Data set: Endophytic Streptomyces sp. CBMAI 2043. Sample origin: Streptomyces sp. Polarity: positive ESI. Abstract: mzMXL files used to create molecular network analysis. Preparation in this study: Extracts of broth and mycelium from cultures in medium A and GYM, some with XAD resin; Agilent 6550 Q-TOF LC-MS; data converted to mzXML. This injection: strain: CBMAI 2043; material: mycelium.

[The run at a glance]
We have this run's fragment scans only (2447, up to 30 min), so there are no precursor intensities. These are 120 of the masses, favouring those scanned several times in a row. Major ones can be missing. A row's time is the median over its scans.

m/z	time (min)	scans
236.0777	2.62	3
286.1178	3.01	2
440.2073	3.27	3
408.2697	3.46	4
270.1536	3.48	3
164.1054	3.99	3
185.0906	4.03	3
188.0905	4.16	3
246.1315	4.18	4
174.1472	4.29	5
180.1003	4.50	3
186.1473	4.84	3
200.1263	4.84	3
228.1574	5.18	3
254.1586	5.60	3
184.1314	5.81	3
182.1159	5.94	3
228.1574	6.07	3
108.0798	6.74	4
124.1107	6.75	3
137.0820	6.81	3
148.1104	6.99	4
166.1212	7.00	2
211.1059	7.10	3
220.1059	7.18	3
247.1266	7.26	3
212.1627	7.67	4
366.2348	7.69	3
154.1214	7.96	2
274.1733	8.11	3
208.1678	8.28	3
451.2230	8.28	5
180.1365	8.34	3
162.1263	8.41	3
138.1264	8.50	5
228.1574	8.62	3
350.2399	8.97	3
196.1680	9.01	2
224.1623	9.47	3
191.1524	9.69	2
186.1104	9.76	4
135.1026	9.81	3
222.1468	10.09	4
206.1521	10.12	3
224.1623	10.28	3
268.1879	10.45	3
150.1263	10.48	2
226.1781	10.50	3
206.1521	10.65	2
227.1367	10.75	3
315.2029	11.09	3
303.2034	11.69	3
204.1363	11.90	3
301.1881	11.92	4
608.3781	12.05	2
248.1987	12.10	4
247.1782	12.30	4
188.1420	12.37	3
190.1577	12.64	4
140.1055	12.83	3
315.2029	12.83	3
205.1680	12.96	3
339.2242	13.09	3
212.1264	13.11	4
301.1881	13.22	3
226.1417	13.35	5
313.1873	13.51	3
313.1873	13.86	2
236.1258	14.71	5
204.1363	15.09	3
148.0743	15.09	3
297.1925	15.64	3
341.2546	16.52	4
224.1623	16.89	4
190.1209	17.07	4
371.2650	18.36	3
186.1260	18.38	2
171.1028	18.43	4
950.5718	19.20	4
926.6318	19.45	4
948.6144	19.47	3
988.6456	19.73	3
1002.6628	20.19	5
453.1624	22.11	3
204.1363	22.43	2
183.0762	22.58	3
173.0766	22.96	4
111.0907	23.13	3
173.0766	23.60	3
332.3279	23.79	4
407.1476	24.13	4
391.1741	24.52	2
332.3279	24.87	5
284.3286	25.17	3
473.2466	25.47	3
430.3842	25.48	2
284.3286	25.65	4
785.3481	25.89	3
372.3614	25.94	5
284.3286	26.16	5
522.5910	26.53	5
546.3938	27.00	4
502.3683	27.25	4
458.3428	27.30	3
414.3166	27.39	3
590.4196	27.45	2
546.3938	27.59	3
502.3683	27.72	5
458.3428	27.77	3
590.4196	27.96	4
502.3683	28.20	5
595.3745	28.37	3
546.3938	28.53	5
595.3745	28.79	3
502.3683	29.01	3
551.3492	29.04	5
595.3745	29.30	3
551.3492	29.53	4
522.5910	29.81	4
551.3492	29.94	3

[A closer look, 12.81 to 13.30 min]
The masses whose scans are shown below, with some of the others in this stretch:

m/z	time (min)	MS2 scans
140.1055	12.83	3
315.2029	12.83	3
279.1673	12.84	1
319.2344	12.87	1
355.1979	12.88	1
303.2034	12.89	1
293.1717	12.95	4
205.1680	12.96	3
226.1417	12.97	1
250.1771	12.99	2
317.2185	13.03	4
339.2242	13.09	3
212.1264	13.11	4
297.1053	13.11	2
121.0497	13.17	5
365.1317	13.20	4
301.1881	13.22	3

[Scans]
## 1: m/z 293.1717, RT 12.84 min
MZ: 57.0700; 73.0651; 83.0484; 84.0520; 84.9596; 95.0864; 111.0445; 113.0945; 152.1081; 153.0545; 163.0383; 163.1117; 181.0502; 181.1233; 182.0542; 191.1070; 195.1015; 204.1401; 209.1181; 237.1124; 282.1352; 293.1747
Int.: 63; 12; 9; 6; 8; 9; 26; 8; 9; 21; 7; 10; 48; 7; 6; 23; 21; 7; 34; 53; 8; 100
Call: The ion is C17H25O4+. A better scan would help confirm this. (p = 0.96).
Fragment ions: 293.1747 = precursor | 237.1124 = C13H17O4+ (C4H8 lost) | 209.1181 = C12H17O3+ (C5H8O lost) | 195.1015 = C11H15O3+ (C6H10O lost) | 191.1070 = C12H15O2+ (C5H10O2 lost) | 181.1233 = C11H17O2+ (C6H8O2 lost) | 181.0502 = C9H9O4+ (C8H16 lost) | 163.1117 = C11H15O+ (C6H10O3 lost) | 163.0383 = C9H7O3+ (C8H18O lost) | 153.0545 = C8H9O3+ (C9H16O lost) | 111.0445 = C6H7O2+ (C11H18O2 lost) | 95.0864 = C7H11+ (C10H14O4 lost) | 83.0484 = C5H7O+ | 73.0651 = C4H9O+ | 57.0700 = C4H9+

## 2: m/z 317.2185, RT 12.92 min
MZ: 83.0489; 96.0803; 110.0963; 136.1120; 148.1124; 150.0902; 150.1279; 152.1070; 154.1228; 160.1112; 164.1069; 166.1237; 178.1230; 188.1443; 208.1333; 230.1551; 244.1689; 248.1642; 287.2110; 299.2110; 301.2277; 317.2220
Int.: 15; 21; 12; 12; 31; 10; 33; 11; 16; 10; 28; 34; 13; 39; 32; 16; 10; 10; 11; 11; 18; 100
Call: Precursor loses H2O to 299.2110, CH2O to 287.2110. Low-mass fragments fit 154.1228 C9H16NO+, 150.1279 C10H16N+, 148.1124 C10H14N+, 136.1120 C9H14N+, 110.0963 C7H12N+, 96.0803 C6H10N+.

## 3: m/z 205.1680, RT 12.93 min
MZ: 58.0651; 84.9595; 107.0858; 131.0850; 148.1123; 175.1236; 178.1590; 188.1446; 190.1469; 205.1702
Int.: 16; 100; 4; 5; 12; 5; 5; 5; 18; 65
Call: Low-mass fragments fit 58.0651 C3H8N+.

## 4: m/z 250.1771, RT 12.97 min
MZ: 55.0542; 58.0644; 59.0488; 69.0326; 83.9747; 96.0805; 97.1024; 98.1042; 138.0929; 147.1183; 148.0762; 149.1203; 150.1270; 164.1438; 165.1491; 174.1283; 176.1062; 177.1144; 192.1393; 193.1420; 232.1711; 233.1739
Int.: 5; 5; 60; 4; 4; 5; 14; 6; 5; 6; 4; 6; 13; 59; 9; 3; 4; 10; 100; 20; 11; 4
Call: The ion is C15H24NO2+. (p = 0.94).
Fragment ions: 192.1393 = C12H18NO+ (C3H6O lost) | 164.1438 = C11H18N+ (C4H6O2 lost) | 150.1270 = C10H16N+ (C5H8O2 lost) | 96.0805 = C6H10N+ (C9H14O2 lost) | 59.0488 = C3H7O+ (C12H17NO lost) | 58.0644 = C3H8N+ (C12H16O2 lost) | 55.0542 = C4H7+ (C11H17NO2 lost)

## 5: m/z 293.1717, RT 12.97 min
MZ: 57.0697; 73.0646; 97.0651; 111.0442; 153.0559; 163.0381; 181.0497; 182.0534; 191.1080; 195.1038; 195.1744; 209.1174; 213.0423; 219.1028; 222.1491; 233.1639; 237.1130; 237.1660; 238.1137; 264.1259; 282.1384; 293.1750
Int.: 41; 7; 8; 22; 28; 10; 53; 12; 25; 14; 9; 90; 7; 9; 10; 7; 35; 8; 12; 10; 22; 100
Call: The ion is C17H25O4+. A better scan would help confirm this. (p = 0.93).
Fragment ions: 293.1750 = precursor | 237.1130 = C13H17O4+ (C4H8 lost) | 219.1028 = C13H15O3+ (C4H10O lost) | 209.1174 = C12H17O3+ (C5H8O lost) | 195.1744 = C13H23O+ (C4H2O3 lost) | 181.0497 = C9H9O4+ (C8H16 lost) | 163.0381 = C9H7O3+ (C8H18O lost) | 111.0442 = C6H7O2+ (C11H18O2 lost) | 97.0651 = C6H9O+ (C11H16O3 lost) | 73.0646 = C4H9O+ | 57.0697 = C4H9+

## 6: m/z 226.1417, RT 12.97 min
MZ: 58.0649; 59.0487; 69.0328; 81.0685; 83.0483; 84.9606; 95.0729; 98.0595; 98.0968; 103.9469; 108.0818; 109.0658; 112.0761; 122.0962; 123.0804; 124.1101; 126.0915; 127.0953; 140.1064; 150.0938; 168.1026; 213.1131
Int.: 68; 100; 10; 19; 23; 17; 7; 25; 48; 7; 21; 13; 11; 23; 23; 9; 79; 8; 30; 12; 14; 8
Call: The ion is C12H20NO3+. (p = 0.98).
Fragment ions: 168.1026 = C9H14NO2+ (C3H6O lost) | 140.1064 = C8H14NO+ (C4H6O2 lost) | 126.0915 = C7H12NO+ (C5H8O2 lost) | 123.0804 = C8H11O+ (C4H9NO2 lost) | 122.0962 = C8H12N+ (C4H8O3 lost) | 112.0761 = C6H10NO+ (C6H10O2 lost) | 109.0658 = C7H9O+ (C5H11NO2 lost) | 98.0968 = C6H12N+ (C6H8O3 lost) | 98.0595 = C5H8NO+ (C7H12O2 lost) | 83.0483 = C5H7O+ (C7H13NO2 lost) | 69.0328 = C4H5O+ (C8H15NO2 lost) | 59.0487 = C3H7O+ (C9H13NO2 lost) | 58.0649 = C3H8N+ (C9H12O3 lost)

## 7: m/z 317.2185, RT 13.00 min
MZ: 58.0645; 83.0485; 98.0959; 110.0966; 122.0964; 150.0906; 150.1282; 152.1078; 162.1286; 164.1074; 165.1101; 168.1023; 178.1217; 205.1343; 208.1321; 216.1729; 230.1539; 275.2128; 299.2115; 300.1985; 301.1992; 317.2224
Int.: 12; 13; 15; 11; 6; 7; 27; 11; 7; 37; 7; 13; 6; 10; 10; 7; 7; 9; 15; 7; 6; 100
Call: Precursor loses H2O to 299.2115. Tentative formulas, best first: C19H29N2O2+, score 0.82. Top candidate: [M+H]+ of C19H28N2O2. If C19H29N2O2+: assigned product ions: 299.2115 C19H27N2O+, 275.2128 C17H27N2O+, 230.1539 C15H20NO+, 205.1343 C12H17N2O+, 168.1023 C9H14NO2+, 164.1074 C10H14NO+, 162.1286 C11H16N+, 152.1078 C9H14NO+, 150.1282 C10H16N+, 150.0906 C9H12NO+, 122.0964 C8H12N+, 110.0966 C7H12N+, 98.0959 C6H12N+, 83.0485 C5H7O+, 58.0645 C3H8N+.

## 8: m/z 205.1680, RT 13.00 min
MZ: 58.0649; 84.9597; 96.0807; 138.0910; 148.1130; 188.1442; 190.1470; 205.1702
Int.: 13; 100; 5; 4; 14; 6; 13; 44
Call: Low-mass fragments fit 58.0649 C3H8N+.

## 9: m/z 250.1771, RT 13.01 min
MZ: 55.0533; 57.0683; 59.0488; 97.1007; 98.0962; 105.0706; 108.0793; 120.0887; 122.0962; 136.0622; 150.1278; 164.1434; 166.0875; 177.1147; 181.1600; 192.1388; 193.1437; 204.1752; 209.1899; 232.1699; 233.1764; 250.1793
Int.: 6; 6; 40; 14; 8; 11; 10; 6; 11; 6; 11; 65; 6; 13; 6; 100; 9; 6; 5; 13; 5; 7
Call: The ion is C15H24NO2+. (p = 0.94).
Fragment ions: 250.1793 = precursor | 232.1699 = C15H22NO+ (H2O lost) | 204.1752 = C14H22N+ (CH2O2 lost) | 192.1388 = C12H18NO+ (C3H6O lost) | 164.1434 = C11H18N+ (C4H6O2 lost) | 150.1278 = C10H16N+ (C5H8O2 lost) | 122.0962 = C8H12N+ (C7H12O2 lost) | 105.0706 = C8H9+ (C7H15NO2 lost) | 98.0962 = C6H12N+ (C9H12O2 lost) | 97.1007 = C7H13+ (C8H11NO2 lost) | 59.0488 = C3H7O+ (C12H17NO lost) | 55.0533 = C4H7+ (C11H17NO2 lost)

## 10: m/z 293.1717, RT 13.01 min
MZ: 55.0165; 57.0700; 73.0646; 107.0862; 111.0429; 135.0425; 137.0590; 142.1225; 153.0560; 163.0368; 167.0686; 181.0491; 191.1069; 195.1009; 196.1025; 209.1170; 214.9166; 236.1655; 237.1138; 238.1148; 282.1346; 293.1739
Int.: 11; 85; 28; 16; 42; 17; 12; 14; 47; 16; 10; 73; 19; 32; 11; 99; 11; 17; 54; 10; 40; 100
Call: The ion is C17H25O4+. A better scan would help confirm this. (p = 0.94).
Fragment ions: 293.1739 = precursor | 209.1170 = C12H17O3+ (C5H8O lost) | 195.1009 = C11H15O3+ (C6H10O lost) | 191.1069 = C12H15O2+ (C5H10O2 lost) | 181.0491 = C9H9O4+ (C8H16 lost) | 137.0590 = C8H9O2+ (C9H16O2 lost) | 107.0862 = C8H11+ (C9H14O4 lost) | 73.0646 = C4H9O+ | 57.0700 = C4H9+

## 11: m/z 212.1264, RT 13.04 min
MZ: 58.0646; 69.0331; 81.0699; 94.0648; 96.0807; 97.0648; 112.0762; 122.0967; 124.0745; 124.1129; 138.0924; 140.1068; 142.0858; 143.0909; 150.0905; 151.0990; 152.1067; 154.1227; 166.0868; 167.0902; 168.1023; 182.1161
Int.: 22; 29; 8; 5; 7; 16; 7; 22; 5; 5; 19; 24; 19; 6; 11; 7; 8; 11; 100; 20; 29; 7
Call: C11H18NO3+; most likely C11H17NO3 as [M+H]+. No structure assigned. (p = 0.89).
Fragment ions: 168.1023 = C9H14NO2+ (C2H4O lost) | 166.0868 = C9H12NO2+ (C2H6O lost) | 154.1227 = C9H16NO+ (C2H2O2 lost) | 152.1067 = C9H14NO+ (C2H4O2 lost) | 150.0905 = C9H12NO+ (C2H6O2 lost) | 142.0858 = C7H12NO2+ (C4H6O lost) | 140.1068 = C8H14NO+ (C3H4O2 lost) | 138.0924 = C8H12NO+ (C3H6O2 lost) | 124.1129 = C8H14N+ (C3H4O3 lost) | 122.0967 = C8H12N+ (C3H6O3 lost) | 112.0762 = C6H10NO+ (C5H8O2 lost) | 97.0648 = C6H9O+ (C5H9NO2 lost) | 96.0807 = C6H10N+ (C5H8O3 lost) | 94.0648 = C6H8N+ (C5H10O3 lost) | 81.0699 = C6H9+ (C5H9NO3 lost) | 69.0331 = C4H5O+ (C7H13NO2 lost) | 58.0646 = C3H8N+ (C8H10O3 lost)

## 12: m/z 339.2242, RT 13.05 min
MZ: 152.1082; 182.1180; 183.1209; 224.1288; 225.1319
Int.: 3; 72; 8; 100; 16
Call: Tentative formulas, best first: C18H31N2O4+, score 0.57. Top candidate: [M+H]+ of C18H30N2O4. If C18H31N2O4+: assigned product ions: 224.1288 C12H18NO3+, 182.1180 C10H16NO2+.

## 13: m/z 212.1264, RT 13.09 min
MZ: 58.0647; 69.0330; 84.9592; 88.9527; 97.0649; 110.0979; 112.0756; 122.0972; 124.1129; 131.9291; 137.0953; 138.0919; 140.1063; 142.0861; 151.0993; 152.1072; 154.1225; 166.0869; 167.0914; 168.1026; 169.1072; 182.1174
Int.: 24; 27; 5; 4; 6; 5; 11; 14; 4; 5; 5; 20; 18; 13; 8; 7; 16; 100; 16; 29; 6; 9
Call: C11H18NO3+; most likely C11H17NO3 as [M+H]+. No structure assigned. (p = 0.89).
Fragment ions: 182.1174 = C10H16NO2+ (CH2O lost) | 168.1026 = C9H14NO2+ (C2H4O lost) | 166.0869 = C9H12NO2+ (C2H6O lost) | 154.1225 = C9H16NO+ (C2H2O2 lost) | 152.1072 = C9H14NO+ (C2H4O2 lost) | 142.0861 = C7H12NO2+ (C4H6O lost) | 140.1063 = C8H14NO+ (C3H4O2 lost) | 138.0919 = C8H12NO+ (C3H6O2 lost) | 137.0953 = C9H13O+ (C2H5NO2 lost) | 124.1129 = C8H14N+ (C3H4O3 lost) | 122.0972 = C8H12N+ (C3H6O3 lost) | 112.0756 = C6H10NO+ (C5H8O2 lost) | 97.0649 = C6H9O+ (C5H9NO2 lost) | 69.0330 = C4H5O+ (C7H13NO2 lost) | 58.0647 = C3H8N+ (C8H10O3 lost)

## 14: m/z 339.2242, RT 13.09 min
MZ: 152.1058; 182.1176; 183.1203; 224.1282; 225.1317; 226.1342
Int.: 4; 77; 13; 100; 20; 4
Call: Tentative formulas, best first: C18H31N2O4+, score 0.21.

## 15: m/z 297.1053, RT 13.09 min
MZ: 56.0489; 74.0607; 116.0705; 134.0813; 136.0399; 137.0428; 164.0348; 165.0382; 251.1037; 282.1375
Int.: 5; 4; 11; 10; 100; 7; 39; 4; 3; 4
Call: Formula C13H16N2O6, ion [M+H]+. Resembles methyl 2-[(3-formamido-2-hydroxybenzoyl)amino]-3-hydroxybutanoate (COC(=O)C(NC(=O)c1cccc(NC=O)c1O)C(C)O) but not peak for peak; possibly an isomer.
Fragment ions: 251.1037 = C12H15N2O4+ (CH2O2 lost) | 164.0348 = C8H6NO3+ (C5H11NO3 lost) | 136.0399 = C7H6NO2+ (C6H11NO4 lost) | 134.0813 = C5H12NO3+ (C8H5NO3 lost) | 116.0705 = C5H10NO2+ (C8H7NO4 lost) | 74.0607 = C3H8NO+

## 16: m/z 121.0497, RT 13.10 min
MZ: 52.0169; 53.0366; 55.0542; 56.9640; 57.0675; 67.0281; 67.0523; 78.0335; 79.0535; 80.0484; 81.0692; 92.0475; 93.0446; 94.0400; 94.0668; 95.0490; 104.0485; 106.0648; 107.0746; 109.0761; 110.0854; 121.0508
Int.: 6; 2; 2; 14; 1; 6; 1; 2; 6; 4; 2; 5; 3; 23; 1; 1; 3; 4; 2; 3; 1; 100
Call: [M+H]+ of C5H4N4; a weak lead is Purine, c1ncc2nc[nH]c2n1 or something close to it.

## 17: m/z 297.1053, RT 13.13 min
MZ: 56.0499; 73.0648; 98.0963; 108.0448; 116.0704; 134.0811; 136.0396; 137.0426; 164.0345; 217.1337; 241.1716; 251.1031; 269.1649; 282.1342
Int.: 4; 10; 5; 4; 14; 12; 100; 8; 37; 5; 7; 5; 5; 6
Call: Formula C13H16N2O6, ion [M+H]+. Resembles methyl 2-[(3-formamido-2-hydroxybenzoyl)amino]-3-hydroxybutanoate (COC(=O)C(NC(=O)c1cccc(NC=O)c1O)C(C)O) but not peak for peak; possibly an isomer. Belongs to Benzene and substituted derivatives.
Fragment ions: 251.1031 = C12H15N2O4+ (CH2O2 lost) | 164.0345 = C8H6NO3+ (C5H11NO3 lost) | 136.0396 = C7H6NO2+ (C6H11NO4 lost) | 134.0811 = C5H12NO3+ (C8H5NO3 lost) | 116.0704 = C5H10NO2+ (C8H7NO4 lost) | 108.0448 = C6H6NO+ (C7H11NO5 lost)

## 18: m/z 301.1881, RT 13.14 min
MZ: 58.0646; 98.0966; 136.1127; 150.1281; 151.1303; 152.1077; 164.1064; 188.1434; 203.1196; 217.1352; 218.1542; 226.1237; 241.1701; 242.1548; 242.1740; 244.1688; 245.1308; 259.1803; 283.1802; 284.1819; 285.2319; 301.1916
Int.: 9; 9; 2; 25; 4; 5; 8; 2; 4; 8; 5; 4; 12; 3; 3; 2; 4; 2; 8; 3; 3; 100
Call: Tentative composition C18H25N2O2+. (p = 0.82).
Fragment ions: 301.1916 = precursor | 283.1802 = C18H23N2O+ (H2O lost) | 259.1803 = C16H23N2O+ (C2H2O lost) | 244.1688 = C16H22NO+ (C2H3NO lost) | 242.1548 = C16H20NO+ (C2H5NO lost) | 241.1701 = C16H21N2+ (C2H4O2 lost) | 226.1237 = C15H16NO+ (C3H9NO lost) | 218.1542 = C14H20NO+ (C4H5NO lost) | 188.1434 = C13H18N+ (C5H7NO2 lost) | 164.1064 = C10H14NO+ (C8H11NO lost) | 152.1077 = C9H14NO+ (C9H11NO lost) | 150.1281 = C10H16N+ (C8H9NO2 lost) | 136.1127 = C9H14N+ (C9H11NO2 lost) | 98.0966 = C6H12N+ | 58.0646 = C3H8N+

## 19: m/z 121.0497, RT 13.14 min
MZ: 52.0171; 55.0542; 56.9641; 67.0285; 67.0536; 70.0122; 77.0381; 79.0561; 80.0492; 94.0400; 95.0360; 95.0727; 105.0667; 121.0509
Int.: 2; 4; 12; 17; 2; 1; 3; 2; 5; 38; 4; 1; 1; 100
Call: Tentatively Purine, c1ncc2nc[nH]c2n1 (C5H4N4, [M+H]+). (p = 0.69).
Chance of each structure for C5H4N4 [M+H]+: Purine, c1ncc2nc[nH]c2n1, p=0.69 | 2,4,7,8-tetrazabicyclo[4.2.1]nona-1(8),2,4,6(9)-tetraene, C1=NC=Nc2cc1[nH]n2, p=0.03 | other, p=0.28
Fragment ions: 121.0509 = precursor | 94.0400 = C4H4N3+ (HCN lost) | 67.0285 = C3H3N2+ (C2H2N2 lost)

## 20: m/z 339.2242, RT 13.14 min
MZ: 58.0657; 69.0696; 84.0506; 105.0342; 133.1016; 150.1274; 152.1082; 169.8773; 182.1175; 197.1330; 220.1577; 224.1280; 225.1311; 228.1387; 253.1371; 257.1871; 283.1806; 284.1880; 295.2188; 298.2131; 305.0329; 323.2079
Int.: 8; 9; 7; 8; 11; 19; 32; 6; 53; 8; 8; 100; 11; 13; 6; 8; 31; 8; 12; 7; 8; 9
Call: Low-mass fragments fit 133.1016 C10H13+, 69.0696 C5H9+, 58.0657 C3H8N+.

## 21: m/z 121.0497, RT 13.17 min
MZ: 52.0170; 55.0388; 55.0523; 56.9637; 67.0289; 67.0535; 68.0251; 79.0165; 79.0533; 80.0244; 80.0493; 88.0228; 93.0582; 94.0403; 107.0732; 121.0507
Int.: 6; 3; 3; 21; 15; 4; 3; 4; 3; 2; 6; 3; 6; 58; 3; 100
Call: Tentatively Purine, c1ncc2nc[nH]c2n1 (C5H4N4, [M+H]+). (p = 0.68).
Chance of each structure for C5H4N4 [M+H]+: Purine, c1ncc2nc[nH]c2n1, p=0.68 | 2,4,7,8-tetrazabicyclo[4.2.1]nona-1(8),2,4,6(9)-tetraene, C1=NC=Nc2cc1[nH]n2, p=0.03 | other, p=0.29
Fragment ions: 121.0507 = precursor | 94.0403 = C4H4N3+ (HCN lost) | 67.0289 = C3H3N2+ (C2H2N2 lost)

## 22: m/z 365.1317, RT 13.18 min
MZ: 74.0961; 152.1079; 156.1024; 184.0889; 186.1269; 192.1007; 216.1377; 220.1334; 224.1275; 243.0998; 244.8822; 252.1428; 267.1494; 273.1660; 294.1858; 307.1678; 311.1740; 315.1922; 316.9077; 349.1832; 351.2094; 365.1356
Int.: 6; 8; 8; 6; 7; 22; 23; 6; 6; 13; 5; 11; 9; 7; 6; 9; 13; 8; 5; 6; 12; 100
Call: Low-mass fragments fit 156.1024 C8H14NO2+, 152.1079 C9H14NO+, 74.0961 C4H12N+.

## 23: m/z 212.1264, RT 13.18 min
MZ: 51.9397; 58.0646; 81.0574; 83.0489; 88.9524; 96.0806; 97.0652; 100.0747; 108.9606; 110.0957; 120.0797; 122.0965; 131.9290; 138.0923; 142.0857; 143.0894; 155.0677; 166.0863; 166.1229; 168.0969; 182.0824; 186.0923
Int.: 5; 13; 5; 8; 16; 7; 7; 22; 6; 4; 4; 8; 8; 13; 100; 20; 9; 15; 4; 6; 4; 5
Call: The ion is C11H18NO3+. (p = 0.99).
Fragment ions: 166.1229 = C10H16NO+ (CH2O2 lost) | 166.0863 = C9H12NO2+ (C2H6O lost) | 142.0857 = C7H12NO2+ (C4H6O lost) | 138.0923 = C8H12NO+ (C3H6O2 lost) | 122.0965 = C8H12N+ (C3H6O3 lost) | 97.0652 = C6H9O+ (C5H9NO2 lost) | 96.0806 = C6H10N+ (C5H8O3 lost) | 83.0489 = C5H7O+ (C6H11NO2 lost) | 58.0646 = C3H8N+ (C8H10O3 lost)

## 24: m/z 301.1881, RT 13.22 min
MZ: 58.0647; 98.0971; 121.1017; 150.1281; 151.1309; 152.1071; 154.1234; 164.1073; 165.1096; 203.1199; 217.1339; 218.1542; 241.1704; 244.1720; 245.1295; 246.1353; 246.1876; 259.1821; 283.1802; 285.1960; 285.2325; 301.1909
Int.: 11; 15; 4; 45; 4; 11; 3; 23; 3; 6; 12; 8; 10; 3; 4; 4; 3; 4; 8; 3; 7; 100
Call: Tentative composition C18H25N2O2+. (p = 0.82).
Fragment ions: 301.1909 = precursor | 283.1802 = C18H23N2O+ (H2O lost) | 245.1295 = C14H17N2O2+ (C4H8 lost) | 241.1704 = C16H21N2+ (C2H4O2 lost) | 218.1542 = C14H20NO+ (C4H5NO lost) | 217.1339 = C13H17N2O+ (C5H8O lost) | 164.1073 = C10H14NO+ (C8H11NO lost) | 154.1234 = C9H16NO+ (C9H9NO lost) | 152.1071 = C9H14NO+ (C9H11NO lost) | 150.1281 = C10H16N+ (C8H9NO2 lost) | 121.1017 = C9H13+ (C9H12N2O2 lost) | 98.0971 = C6H12N+ | 58.0647 = C3H8N+

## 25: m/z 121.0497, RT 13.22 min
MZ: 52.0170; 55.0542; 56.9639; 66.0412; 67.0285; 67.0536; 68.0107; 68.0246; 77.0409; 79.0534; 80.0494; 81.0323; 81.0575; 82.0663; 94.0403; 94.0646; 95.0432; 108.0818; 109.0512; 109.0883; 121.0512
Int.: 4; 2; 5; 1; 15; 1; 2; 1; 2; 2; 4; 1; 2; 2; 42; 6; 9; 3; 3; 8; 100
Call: Tentatively Purine, c1ncc2nc[nH]c2n1 (C5H4N4, [M+H]+). A better scan would help confirm this. (p = 0.67).
Chance of each structure for C5H4N4 [M+H]+: Purine, c1ncc2nc[nH]c2n1, p=0.67 | 2-(1H-azirin-2-yl)-1,3,5-triazine, C1=C(c2ncncn2)N1, p=0.05 | 1H-pyrrolo[2,3-d]imidazol-5-imine, N=C1C=c2[nH]cnc2=N1, p=0.05 | 2,4,7,8-tetrazabicyclo[4.2.1]nona-1(8),2,4,6(9)-tetraene, C1=NC=Nc2cc1[nH]n2, p=0.03 | other, p=0.20
Fragment ions: 121.0512 = precursor | 94.0403 = C4H4N3+ (HCN lost) | 67.0285 = C3H3N2+ (C2H2N2 lost)

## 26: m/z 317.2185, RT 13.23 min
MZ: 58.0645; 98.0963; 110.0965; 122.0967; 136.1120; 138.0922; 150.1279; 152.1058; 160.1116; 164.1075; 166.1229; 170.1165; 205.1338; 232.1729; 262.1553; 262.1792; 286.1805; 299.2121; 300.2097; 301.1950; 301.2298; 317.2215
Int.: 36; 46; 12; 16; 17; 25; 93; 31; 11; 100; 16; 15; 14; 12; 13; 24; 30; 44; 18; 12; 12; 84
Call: Low-mass fragments fit 166.1229 C10H16NO+, 150.1279 C10H16N+, 138.0922 C8H12NO+, 136.1120 C9H14N+, 122.0967 C8H12N+, 110.0965 C7H12N+, 98.0963 C6H12N+, 58.0645 C3H8N+. Tentative formulas, best first: C19H29N2O2+, score 0.48.

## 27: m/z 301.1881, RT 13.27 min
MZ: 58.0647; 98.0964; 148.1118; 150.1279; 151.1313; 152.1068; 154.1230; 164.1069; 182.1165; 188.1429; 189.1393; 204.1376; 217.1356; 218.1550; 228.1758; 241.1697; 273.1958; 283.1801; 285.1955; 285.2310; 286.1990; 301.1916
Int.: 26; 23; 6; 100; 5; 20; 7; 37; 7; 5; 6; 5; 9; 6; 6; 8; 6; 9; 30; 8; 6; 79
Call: Tentative composition C18H25N2O2+. (p = 0.82).
Fragment ions: 301.1916 = precursor | 283.1801 = C18H23N2O+ (H2O lost) | 273.1958 = C17H25N2O+ (CO lost) | 241.1697 = C16H21N2+ (C2H4O2 lost) | 228.1758 = C16H22N+ (C2H3NO2 lost) | 218.1550 = C14H20NO+ (C4H5NO lost) | 204.1376 = C13H18NO+ (C5H7NO lost) | 189.1393 = C12H17N2+ (C6H8O2 lost) | 188.1429 = C13H18N+ (C5H7NO2 lost) | 164.1069 = C10H14NO+ (C8H11NO lost) | 154.1230 = C9H16NO+ (C9H9NO lost) | 152.1068 = C9H14NO+ (C9H11NO lost) | 150.1279 = C10H16N+ (C8H9NO2 lost) | 148.1118 = C10H14N+ (C8H11NO2 lost) | 98.0964 = C6H12N+ | 58.0647 = C3H8N+

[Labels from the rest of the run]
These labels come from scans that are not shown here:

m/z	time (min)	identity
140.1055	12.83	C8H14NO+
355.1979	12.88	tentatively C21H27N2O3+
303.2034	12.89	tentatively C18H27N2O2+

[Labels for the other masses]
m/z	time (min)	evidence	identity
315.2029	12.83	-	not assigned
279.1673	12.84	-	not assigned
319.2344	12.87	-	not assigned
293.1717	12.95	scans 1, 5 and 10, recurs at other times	probably C17H25O4+ (perhaps background, or a peak's tail)
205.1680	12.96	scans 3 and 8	not assigned
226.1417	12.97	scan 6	C12H20NO3+
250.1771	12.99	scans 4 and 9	C15H24NO2+
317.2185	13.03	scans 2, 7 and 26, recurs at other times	not assigned (perhaps background, or a peak's tail)
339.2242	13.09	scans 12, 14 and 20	not assigned
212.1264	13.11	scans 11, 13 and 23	probably C11H17NO3 [M+H]+
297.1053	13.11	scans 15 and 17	tentatively methyl 2-[(3-formamido-2-hydroxybenzoyl)amino]-3-hydroxybutanoate or an isomer, C13H16N2O6 [M+H]+
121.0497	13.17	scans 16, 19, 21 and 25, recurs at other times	tentatively Purine or an isomer, C5H4N4 [M+H]+ (perhaps background, or a peak's tail)
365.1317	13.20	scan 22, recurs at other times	not assigned (perhaps background, or a peak's tail)
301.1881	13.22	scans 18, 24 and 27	tentatively C18H25N2O2+